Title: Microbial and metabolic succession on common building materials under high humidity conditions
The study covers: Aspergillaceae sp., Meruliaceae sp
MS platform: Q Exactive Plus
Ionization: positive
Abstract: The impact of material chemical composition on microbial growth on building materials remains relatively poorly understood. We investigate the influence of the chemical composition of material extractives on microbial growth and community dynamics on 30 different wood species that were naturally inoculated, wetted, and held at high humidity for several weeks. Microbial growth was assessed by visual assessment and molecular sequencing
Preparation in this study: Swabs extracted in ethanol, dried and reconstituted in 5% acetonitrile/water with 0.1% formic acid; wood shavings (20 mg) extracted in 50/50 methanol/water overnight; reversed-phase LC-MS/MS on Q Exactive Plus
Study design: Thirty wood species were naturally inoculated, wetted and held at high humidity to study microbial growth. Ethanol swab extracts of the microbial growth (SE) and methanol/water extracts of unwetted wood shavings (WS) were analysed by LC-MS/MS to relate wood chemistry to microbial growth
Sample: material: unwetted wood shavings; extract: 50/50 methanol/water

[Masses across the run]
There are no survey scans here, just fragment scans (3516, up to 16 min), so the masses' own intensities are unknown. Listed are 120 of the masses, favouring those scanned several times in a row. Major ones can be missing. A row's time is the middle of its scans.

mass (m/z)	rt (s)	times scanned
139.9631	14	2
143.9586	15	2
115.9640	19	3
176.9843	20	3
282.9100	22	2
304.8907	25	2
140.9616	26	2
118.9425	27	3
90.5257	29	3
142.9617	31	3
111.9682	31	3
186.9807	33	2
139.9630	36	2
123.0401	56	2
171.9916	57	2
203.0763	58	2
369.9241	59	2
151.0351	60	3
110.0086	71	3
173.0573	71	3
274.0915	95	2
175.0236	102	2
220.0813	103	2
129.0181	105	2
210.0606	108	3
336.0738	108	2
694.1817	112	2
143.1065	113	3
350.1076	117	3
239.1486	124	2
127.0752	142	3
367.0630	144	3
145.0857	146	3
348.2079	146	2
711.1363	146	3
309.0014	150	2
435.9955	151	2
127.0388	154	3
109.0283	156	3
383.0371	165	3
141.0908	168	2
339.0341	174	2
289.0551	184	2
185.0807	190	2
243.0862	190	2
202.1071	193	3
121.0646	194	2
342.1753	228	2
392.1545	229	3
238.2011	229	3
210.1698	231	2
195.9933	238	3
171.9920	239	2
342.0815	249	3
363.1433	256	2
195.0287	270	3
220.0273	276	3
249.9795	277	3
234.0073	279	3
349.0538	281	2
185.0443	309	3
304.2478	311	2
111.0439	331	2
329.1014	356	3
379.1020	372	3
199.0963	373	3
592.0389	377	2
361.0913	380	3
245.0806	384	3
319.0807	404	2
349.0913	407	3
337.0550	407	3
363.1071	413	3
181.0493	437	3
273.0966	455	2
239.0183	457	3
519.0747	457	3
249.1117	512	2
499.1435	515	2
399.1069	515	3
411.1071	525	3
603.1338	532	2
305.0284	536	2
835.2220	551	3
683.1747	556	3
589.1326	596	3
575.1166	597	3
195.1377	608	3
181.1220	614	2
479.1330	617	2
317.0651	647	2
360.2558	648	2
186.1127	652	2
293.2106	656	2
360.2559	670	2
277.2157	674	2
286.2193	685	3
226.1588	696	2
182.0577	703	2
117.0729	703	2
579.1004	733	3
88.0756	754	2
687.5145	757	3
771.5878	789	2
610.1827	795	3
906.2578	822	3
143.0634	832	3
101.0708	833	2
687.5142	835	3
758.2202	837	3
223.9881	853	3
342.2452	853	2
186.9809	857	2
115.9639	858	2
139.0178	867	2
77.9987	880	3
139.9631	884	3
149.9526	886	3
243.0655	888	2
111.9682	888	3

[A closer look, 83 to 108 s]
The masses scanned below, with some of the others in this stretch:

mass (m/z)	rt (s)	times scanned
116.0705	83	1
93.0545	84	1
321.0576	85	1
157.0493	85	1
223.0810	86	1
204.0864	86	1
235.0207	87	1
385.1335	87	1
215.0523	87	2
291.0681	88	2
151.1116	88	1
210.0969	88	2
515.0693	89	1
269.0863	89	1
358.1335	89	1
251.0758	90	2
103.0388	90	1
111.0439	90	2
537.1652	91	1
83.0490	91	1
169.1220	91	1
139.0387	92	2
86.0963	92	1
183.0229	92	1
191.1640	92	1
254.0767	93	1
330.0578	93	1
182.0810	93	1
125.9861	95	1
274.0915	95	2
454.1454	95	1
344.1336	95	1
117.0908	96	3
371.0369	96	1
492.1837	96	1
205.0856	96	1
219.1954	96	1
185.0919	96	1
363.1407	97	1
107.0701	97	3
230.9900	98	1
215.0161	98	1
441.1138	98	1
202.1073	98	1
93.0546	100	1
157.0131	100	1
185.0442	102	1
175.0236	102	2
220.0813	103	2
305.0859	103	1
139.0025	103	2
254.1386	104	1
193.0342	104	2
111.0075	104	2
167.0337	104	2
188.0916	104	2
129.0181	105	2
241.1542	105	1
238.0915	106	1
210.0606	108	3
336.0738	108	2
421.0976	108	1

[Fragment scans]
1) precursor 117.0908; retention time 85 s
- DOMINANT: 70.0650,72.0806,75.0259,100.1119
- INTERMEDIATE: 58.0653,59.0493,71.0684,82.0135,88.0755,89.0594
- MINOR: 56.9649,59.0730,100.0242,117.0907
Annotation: Neutral losses: C2H4 to 89.0594. By mass alone: 89.0594 C4H9O2+, 88.0755 C4H10NO+, 72.0806 C4H10N+, 70.0650 C4H8N+, 59.0493 C3H7O+, 58.0653 C3H8N+.

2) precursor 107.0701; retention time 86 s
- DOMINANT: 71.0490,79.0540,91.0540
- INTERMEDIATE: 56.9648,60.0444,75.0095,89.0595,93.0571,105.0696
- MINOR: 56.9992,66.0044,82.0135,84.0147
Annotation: Likely Diethylene glycol, OCCOCCO (C4H10O3, [M+H]+). Some main peaks are unassigned, so the spectrum may be mixed.

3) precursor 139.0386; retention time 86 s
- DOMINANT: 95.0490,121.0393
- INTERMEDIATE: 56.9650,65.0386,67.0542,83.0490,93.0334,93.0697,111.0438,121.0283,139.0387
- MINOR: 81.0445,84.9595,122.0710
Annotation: The ion is C7H7O3+.
Fragment ions:
- 65.0386 = C5H5+ loss of C2H2O3
- 67.0542 = C5H7+ loss of C2O3
- 83.0490 = C5H7O+ loss of C2O2
- 93.0334 = C6H5O+ loss of CH2O2
- 95.0490 = C6H7O+ loss of CO2
- 111.0438 = C6H7O2+ loss of CO
- 121.0283 = C7H5O2+ loss of H2O
- 139.0387 = C7H7O3+ precursor
Possible structures (probability):
- Salicylic acid, O=C(O)c1ccccc1O as [M+H]+: 6%
- 3,4-dihydroxycyclohexa-1,5-diene-1-carboxylic acid, O=C(O)C1=CC(O)C(O)C=C1 as [M+H-H2O]+: 4%
- something else: 90%

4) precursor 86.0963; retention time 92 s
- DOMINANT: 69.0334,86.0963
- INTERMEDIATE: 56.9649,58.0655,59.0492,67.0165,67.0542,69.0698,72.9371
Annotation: The ion is C5H12N+. May be an in-source fragment.

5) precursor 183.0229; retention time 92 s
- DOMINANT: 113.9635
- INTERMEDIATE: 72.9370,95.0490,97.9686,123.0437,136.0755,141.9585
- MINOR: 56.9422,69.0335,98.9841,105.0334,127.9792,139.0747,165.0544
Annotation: By mass alone: 95.0490 C6H7O+, 69.0335 C4H5O+.

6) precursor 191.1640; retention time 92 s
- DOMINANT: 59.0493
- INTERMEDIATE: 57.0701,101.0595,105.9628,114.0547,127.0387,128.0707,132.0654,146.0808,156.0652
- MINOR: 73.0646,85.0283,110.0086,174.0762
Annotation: Likely formula C10H22O3 ([M+H]+, ion C10H23O3+).
Fragment ions:
- 57.0701 = C4H9+ loss of C6H14O3
- 59.0493 = C3H7O+ loss of C7H16O2
- 73.0646 = C4H9O+ loss of C6H14O2
- 101.0595 = C5H9O2+

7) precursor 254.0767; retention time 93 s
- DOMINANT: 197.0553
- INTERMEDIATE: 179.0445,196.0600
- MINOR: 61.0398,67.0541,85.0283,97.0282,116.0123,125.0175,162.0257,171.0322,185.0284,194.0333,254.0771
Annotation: Likely formula C10H11N3O5 ([M+H]+, ion C10H12N3O5+).
Fragment ions:
- 85.0283 = C4H5O2+ loss of C6H7N3O3
- 179.0445 = C8H7N2O3+ loss of C2H5NO2
- 196.0600 = C9H10NO4+ loss of CH2N2O
- 197.0553 = C8H9N2O4+ loss of C2H3NO
- 254.0771 = C10H12N3O5+ precursor
Possible structures for C10H11N3O5 [M+H]+ (probability):
- O=C(O)CNC(=O)c1c(O)nc2n(c1=O)CCC2 (in silico): 15%
- O=C(O)CNC(=O)c1c(O)c2c([nH]c1=O)CNC2: 3%
- something else: 82%

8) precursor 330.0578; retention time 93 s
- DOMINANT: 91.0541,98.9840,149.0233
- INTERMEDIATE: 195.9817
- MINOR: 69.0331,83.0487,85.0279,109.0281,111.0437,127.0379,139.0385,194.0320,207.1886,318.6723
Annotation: Ranked ion formulas (unconfirmed): C9H17NO10P+ 0.63; C14H13NNaO7+ 0.30. Under C9H17NO10P+: assigned product ions: 149.0233 C8H5O3+, 139.0385 C7H7O3+, 127.0379 C6H7O3+, 111.0437 C6H7O2+, 109.0281 C6H5O2+, 98.9840 H4O4P+, 91.0541 C7H7+, 85.0279 C4H5O2+, 83.0487 C5H7O+, 69.0331 C4H5O+.

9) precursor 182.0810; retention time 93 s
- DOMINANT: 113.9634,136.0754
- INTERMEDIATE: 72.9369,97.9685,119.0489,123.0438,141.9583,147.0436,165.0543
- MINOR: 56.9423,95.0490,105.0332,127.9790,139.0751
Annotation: The ion is C9H12NO3+. Some main peaks are unassigned, so the spectrum may be mixed.

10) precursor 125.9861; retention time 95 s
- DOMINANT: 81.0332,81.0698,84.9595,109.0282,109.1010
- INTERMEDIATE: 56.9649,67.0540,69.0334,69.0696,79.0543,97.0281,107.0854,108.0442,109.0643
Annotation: No annotation.

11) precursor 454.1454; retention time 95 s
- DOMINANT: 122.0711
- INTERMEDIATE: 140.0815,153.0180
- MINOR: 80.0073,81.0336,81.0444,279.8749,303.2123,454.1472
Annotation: Ranked ion formulas (unconfirmed): C19H24N3O10+ 0.65; C20H20N7O6+ 0.20; C20H28N3O5S2+ 0.15. The first would be C19H23N3O10 as [M+H]+. Under C19H24N3O10+: assigned ions: 153.0180 C7H5O4+, 140.0815 C6H10N3O+, 122.0711 C6H8N3+, 81.0444 C4H5N2+.

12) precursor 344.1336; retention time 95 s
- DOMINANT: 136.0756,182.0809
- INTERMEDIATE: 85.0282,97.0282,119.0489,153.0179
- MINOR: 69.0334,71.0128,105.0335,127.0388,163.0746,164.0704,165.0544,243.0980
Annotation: Likely formula C15H21NO8 ([M+H]+, ion C15H22NO8+). Likely class: Carboxylic acids and derivatives.
Fragment ions:
- 69.0334 = C4H5O+
- 85.0282 = C4H5O2+
- 97.0282 = C5H5O2+
- 119.0489 = C8H7O+
- 136.0756 = C8H10NO+
- 153.0179 = C7H5O4+ loss of C8H17NO4
- 163.0746 = C10H11O2+ loss of C5H11NO6
- 164.0704 = C9H10NO2+ loss of C6H12O6
- 165.0544 = C9H9O3+ loss of C6H13NO5
- 182.0809 = C9H12NO3+ loss of C6H10O5
Possible structures for C15H21NO8 [M+H]+ (probability):
- beta-Glucopyranosyl-O-tyrosine, NC(Cc1ccc(OC2OC(CO)C(O)C(O)C2O)cc1)C(=O)O: 27%
- O=C(O)C(Cc1ccc(O)cc1)NC1OC(CO)C(O)C(O)C1O: 24%
- something else: 49%

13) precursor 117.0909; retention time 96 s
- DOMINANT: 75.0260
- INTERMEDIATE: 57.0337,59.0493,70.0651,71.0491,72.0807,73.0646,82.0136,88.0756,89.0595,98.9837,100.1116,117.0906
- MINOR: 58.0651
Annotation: Neutral losses: C2H4 to 89.0595, C2H6O to 71.0491. By mass alone: 89.0595 C4H9O2+, 88.0756 C4H10NO+, 73.0646 C4H9O+, 72.0807 C4H10N+, 71.0491 C4H7O+, 70.0651 C4H8N+, 59.0493 C3H7O+, 58.0651 C3H8N+, 57.0337 C3H5O+.

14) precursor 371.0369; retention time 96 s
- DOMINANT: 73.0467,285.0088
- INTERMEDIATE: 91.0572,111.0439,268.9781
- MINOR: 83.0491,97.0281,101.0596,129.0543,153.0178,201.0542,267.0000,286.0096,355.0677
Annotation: Likely siloxane background ion.

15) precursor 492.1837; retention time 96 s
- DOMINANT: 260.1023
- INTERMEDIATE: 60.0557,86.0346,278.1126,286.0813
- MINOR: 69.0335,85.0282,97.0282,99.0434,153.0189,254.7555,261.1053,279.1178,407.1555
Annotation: Not annotated.

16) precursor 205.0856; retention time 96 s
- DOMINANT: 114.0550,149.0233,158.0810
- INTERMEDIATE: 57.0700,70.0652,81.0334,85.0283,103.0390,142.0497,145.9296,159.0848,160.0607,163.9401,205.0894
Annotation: Neutral losses: C4H8 to 149.0233. By mass alone: 85.0283 C4H5O2+, 81.0334 C5H5O+, 70.0652 C4H8N+, 57.0700 C4H9+.

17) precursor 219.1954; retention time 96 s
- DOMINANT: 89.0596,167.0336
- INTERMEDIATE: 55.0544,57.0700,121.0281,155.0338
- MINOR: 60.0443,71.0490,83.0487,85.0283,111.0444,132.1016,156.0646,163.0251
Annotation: Tentative composition C12H27O3+. Some main peaks are unassigned, so the spectrum may be mixed.

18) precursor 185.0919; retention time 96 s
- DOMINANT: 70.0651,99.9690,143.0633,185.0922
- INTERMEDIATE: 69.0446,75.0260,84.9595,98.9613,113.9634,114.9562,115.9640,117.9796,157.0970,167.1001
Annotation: Tentative composition C8H13N2O3+. The call may need more than this one scan. Some main peaks are unassigned, so the spectrum may be mixed.

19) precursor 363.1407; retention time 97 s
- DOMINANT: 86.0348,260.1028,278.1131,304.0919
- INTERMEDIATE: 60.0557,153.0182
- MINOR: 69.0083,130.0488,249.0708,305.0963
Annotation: No confident match or formula.

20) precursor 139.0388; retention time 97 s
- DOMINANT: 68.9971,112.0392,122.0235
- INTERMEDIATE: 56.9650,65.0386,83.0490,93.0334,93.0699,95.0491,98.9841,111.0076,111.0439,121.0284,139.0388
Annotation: Likely formula C7H6O3 ([M+H]+, ion C7H7O3+).

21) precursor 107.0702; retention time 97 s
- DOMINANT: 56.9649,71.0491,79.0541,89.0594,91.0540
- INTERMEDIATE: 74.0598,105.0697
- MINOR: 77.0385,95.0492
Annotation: The ion is C4H11O3+. Some main peaks are unassigned, so the spectrum may be mixed.

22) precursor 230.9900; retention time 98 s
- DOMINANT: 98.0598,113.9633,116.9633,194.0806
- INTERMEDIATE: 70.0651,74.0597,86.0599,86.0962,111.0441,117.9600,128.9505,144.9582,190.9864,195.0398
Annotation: No confident match or formula.

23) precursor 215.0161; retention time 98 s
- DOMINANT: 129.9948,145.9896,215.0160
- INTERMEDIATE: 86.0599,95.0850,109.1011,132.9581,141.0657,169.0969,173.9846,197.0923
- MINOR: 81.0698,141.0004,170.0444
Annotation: The ion is C6H8NaO7+. Another ion of the same compound would help confirm this. Some main peaks are unassigned, so the spectrum may be mixed.

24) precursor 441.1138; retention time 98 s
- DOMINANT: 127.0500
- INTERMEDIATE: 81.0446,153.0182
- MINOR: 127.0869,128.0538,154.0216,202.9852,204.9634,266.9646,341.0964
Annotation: By mass alone: 127.0500 C5H7N2O2+, 81.0446 C4H5N2+.

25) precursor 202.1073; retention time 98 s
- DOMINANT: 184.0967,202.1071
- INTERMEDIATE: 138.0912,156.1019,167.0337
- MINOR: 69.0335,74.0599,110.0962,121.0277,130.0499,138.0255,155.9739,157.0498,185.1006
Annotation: The ion is C9H16NO4+.
Fragment ions:
- 74.0599 = C3H8NO+ loss of C6H8O3
- 110.0962 = C7H12N+ loss of C2H4O4
- 121.0277 = C7H5O2+
- 130.0499 = C5H8NO3+ loss of C4H8O
- 138.0912 = C8H12NO+ loss of CH2O2 + H2O
- 156.1019 = C8H14NO2+ loss of CH2O2
- 157.0498 = C7H9O4+ loss of C2H7N
- 184.0967 = C9H14NO3+ loss of H2O
- 202.1071 = C9H16NO4+ precursor

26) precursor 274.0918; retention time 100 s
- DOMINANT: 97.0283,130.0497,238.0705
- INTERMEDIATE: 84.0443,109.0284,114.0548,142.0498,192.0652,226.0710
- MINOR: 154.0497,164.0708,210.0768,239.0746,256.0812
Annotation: The ion is C11H16NO7+.
Fragment ions:
- 84.0443 = C4H6NO+ loss of C7H10O6
- 97.0283 = C5H5O2+ loss of C6H11NO5
- 109.0284 = C6H5O2+ loss of C5H11NO5
- 114.0548 = C5H8NO2+ loss of C6H8O5
- 130.0497 = C5H8NO3+ loss of C6H8O4
- 142.0498 = C6H8NO3+ loss of C5H8O4
- 154.0497 = C7H8NO3+ loss of C4H8O4
- 164.0708 = C9H10NO2+ loss of C2H6O5
- 192.0652 = C10H10NO3+
- 226.0710 = C10H12NO5+ loss of CH4O2
- 238.0705 = C11H12NO5+ loss of 2 H2O
- 256.0812 = C11H14NO6+ loss of H2O
Possible structures for C11H17NO8 [M+H-H2O]+ (probability):
- N-Fructosyl pyroglutamate, O=C(O)C1CCC(=O)N1CC1(O)OC(CO)C(O)C1O: 12%
- O=C(O)C1CCC(=O)N1CC1(O)OCC(O)C(O)C1O: 7%
- O=C(CN1C(=O)CCC1C(=O)O)C(O)C(O)C(O)CO: 4%
- something else: 77%

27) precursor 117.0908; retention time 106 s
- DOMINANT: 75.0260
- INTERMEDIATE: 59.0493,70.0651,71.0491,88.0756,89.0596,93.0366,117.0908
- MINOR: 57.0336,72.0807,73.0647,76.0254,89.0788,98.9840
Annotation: Neutral losses: C2H4 to 89.0596, C2H6O to 71.0491. By mass alone: 89.0596 C4H9O2+, 88.0756 C4H10NO+, 73.0647 C4H9O+, 72.0807 C4H10N+, 71.0491 C4H7O+, 70.0651 C4H8N+, 59.0493 C3H7O+, 57.0336 C3H5O+.

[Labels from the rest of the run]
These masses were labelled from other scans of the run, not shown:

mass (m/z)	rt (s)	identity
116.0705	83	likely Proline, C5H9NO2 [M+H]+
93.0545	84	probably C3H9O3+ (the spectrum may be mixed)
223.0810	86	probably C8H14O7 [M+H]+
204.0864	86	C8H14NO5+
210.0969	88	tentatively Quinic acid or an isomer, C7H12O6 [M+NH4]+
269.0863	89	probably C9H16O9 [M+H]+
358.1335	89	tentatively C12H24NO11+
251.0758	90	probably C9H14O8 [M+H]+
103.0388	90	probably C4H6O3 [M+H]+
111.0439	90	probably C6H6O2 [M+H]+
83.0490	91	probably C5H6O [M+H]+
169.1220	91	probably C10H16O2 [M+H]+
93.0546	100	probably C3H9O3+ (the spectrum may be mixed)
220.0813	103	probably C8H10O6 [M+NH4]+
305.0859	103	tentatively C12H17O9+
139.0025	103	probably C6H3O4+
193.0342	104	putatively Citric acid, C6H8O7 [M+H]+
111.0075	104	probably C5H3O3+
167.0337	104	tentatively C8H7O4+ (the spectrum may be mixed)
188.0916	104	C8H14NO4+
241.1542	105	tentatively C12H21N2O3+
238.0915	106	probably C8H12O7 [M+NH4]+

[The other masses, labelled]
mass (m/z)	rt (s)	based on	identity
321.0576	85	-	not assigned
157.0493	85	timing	probably [M+H-2H2O]+ of the molecule that gives 210.0969 (tentatively Quinic acid or an isomer)
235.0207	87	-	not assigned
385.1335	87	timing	probably [2M+H]+ of the molecule that gives 210.0969 (tentatively Quinic acid or an isomer)
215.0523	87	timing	probably [M+Na]+ of the molecule that gives 210.0969 (tentatively Quinic acid or an isomer)
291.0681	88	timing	probably [M+Na]+ of the molecule that gives 269.0863 (C9H16O9)
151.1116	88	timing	probably [M+H-H2O]+ of the molecule that gives 169.1220 (C10H16O2)
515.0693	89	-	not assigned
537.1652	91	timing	probably [2M+H]+ of the molecule that gives 269.0863 (C9H16O9)
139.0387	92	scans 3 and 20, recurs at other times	probably C7H6O3 [M+H]+ (perhaps background, or a peak's tail)
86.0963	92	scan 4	probably C5H12N+
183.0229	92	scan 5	not assigned
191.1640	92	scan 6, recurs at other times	probably C10H22O3 [M+H]+ (perhaps background, or a peak's tail)
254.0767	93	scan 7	probably C10H11N3O5 [M+H]+
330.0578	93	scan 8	not assigned
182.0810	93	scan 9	probably C9H12NO3+ (the spectrum may be mixed)
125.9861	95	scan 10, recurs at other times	not assigned (perhaps background, or a peak's tail)
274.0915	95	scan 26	C11H16NO7+
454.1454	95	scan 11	not assigned
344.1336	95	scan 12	probably C15H21NO8 [M+H]+
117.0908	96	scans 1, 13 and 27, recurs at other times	not assigned (perhaps background, or a peak's tail)
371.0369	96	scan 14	probably a siloxane background ion
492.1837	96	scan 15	not assigned
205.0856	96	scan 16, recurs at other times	not assigned (perhaps background, or a peak's tail)
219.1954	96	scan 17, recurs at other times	tentatively C12H27O3+ (the spectrum may be mixed) (perhaps background, or a peak's tail)
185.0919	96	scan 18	tentatively C8H13N2O3+ (the spectrum may be mixed)
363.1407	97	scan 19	not assigned
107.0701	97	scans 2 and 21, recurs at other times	likely Diethylene glycol, C4H10O3 [M+H]+ (the spectrum may be mixed), usually a lab contaminant (perhaps background, or a peak's tail)
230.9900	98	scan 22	not assigned
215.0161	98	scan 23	probably C6H8NaO7+ (the spectrum may be mixed)
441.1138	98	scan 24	not assigned
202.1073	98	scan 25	C9H16NO4+
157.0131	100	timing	probably [M+H-2H2O]+ of the molecule that gives 193.0342 (putatively Citric acid)
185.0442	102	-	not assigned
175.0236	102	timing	probably [M+H-H2O]+ of the molecule that gives 193.0342 (putatively Citric acid)
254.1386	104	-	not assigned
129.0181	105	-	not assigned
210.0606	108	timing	probably [M+NH4]+ of the molecule that gives 193.0342 (putatively Citric acid)
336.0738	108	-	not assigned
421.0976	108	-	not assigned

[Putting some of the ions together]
- At 88 s, 4 masses probably come from one molecule, tentatively Quinic acid or an isomer (C7H12O6): 210.0969 [M+NH4]+, 215.0523 [M+Na]+, 157.0493 [M+H-2H2O]+ and 385.1335 [2M+H]+.
- At 89 s, 3 masses probably come from one molecule, C9H16O9: 269.0863 [M+H]+, 291.0681 [M+Na]+ and 537.1652 [2M+H]+.
- At 91 s, 2 masses probably come from one molecule, C10H16O2: 169.1220 [M+H]+ and 151.1116 [M+H-H2O]+.
- At 104 s, 4 masses probably come from one molecule, putatively Citric acid (C6H8O7): 193.0342 [M+H]+, 210.0606 [M+NH4]+, 175.0236 [M+H-H2O]+ and 157.0131 [M+H-2H2O]+.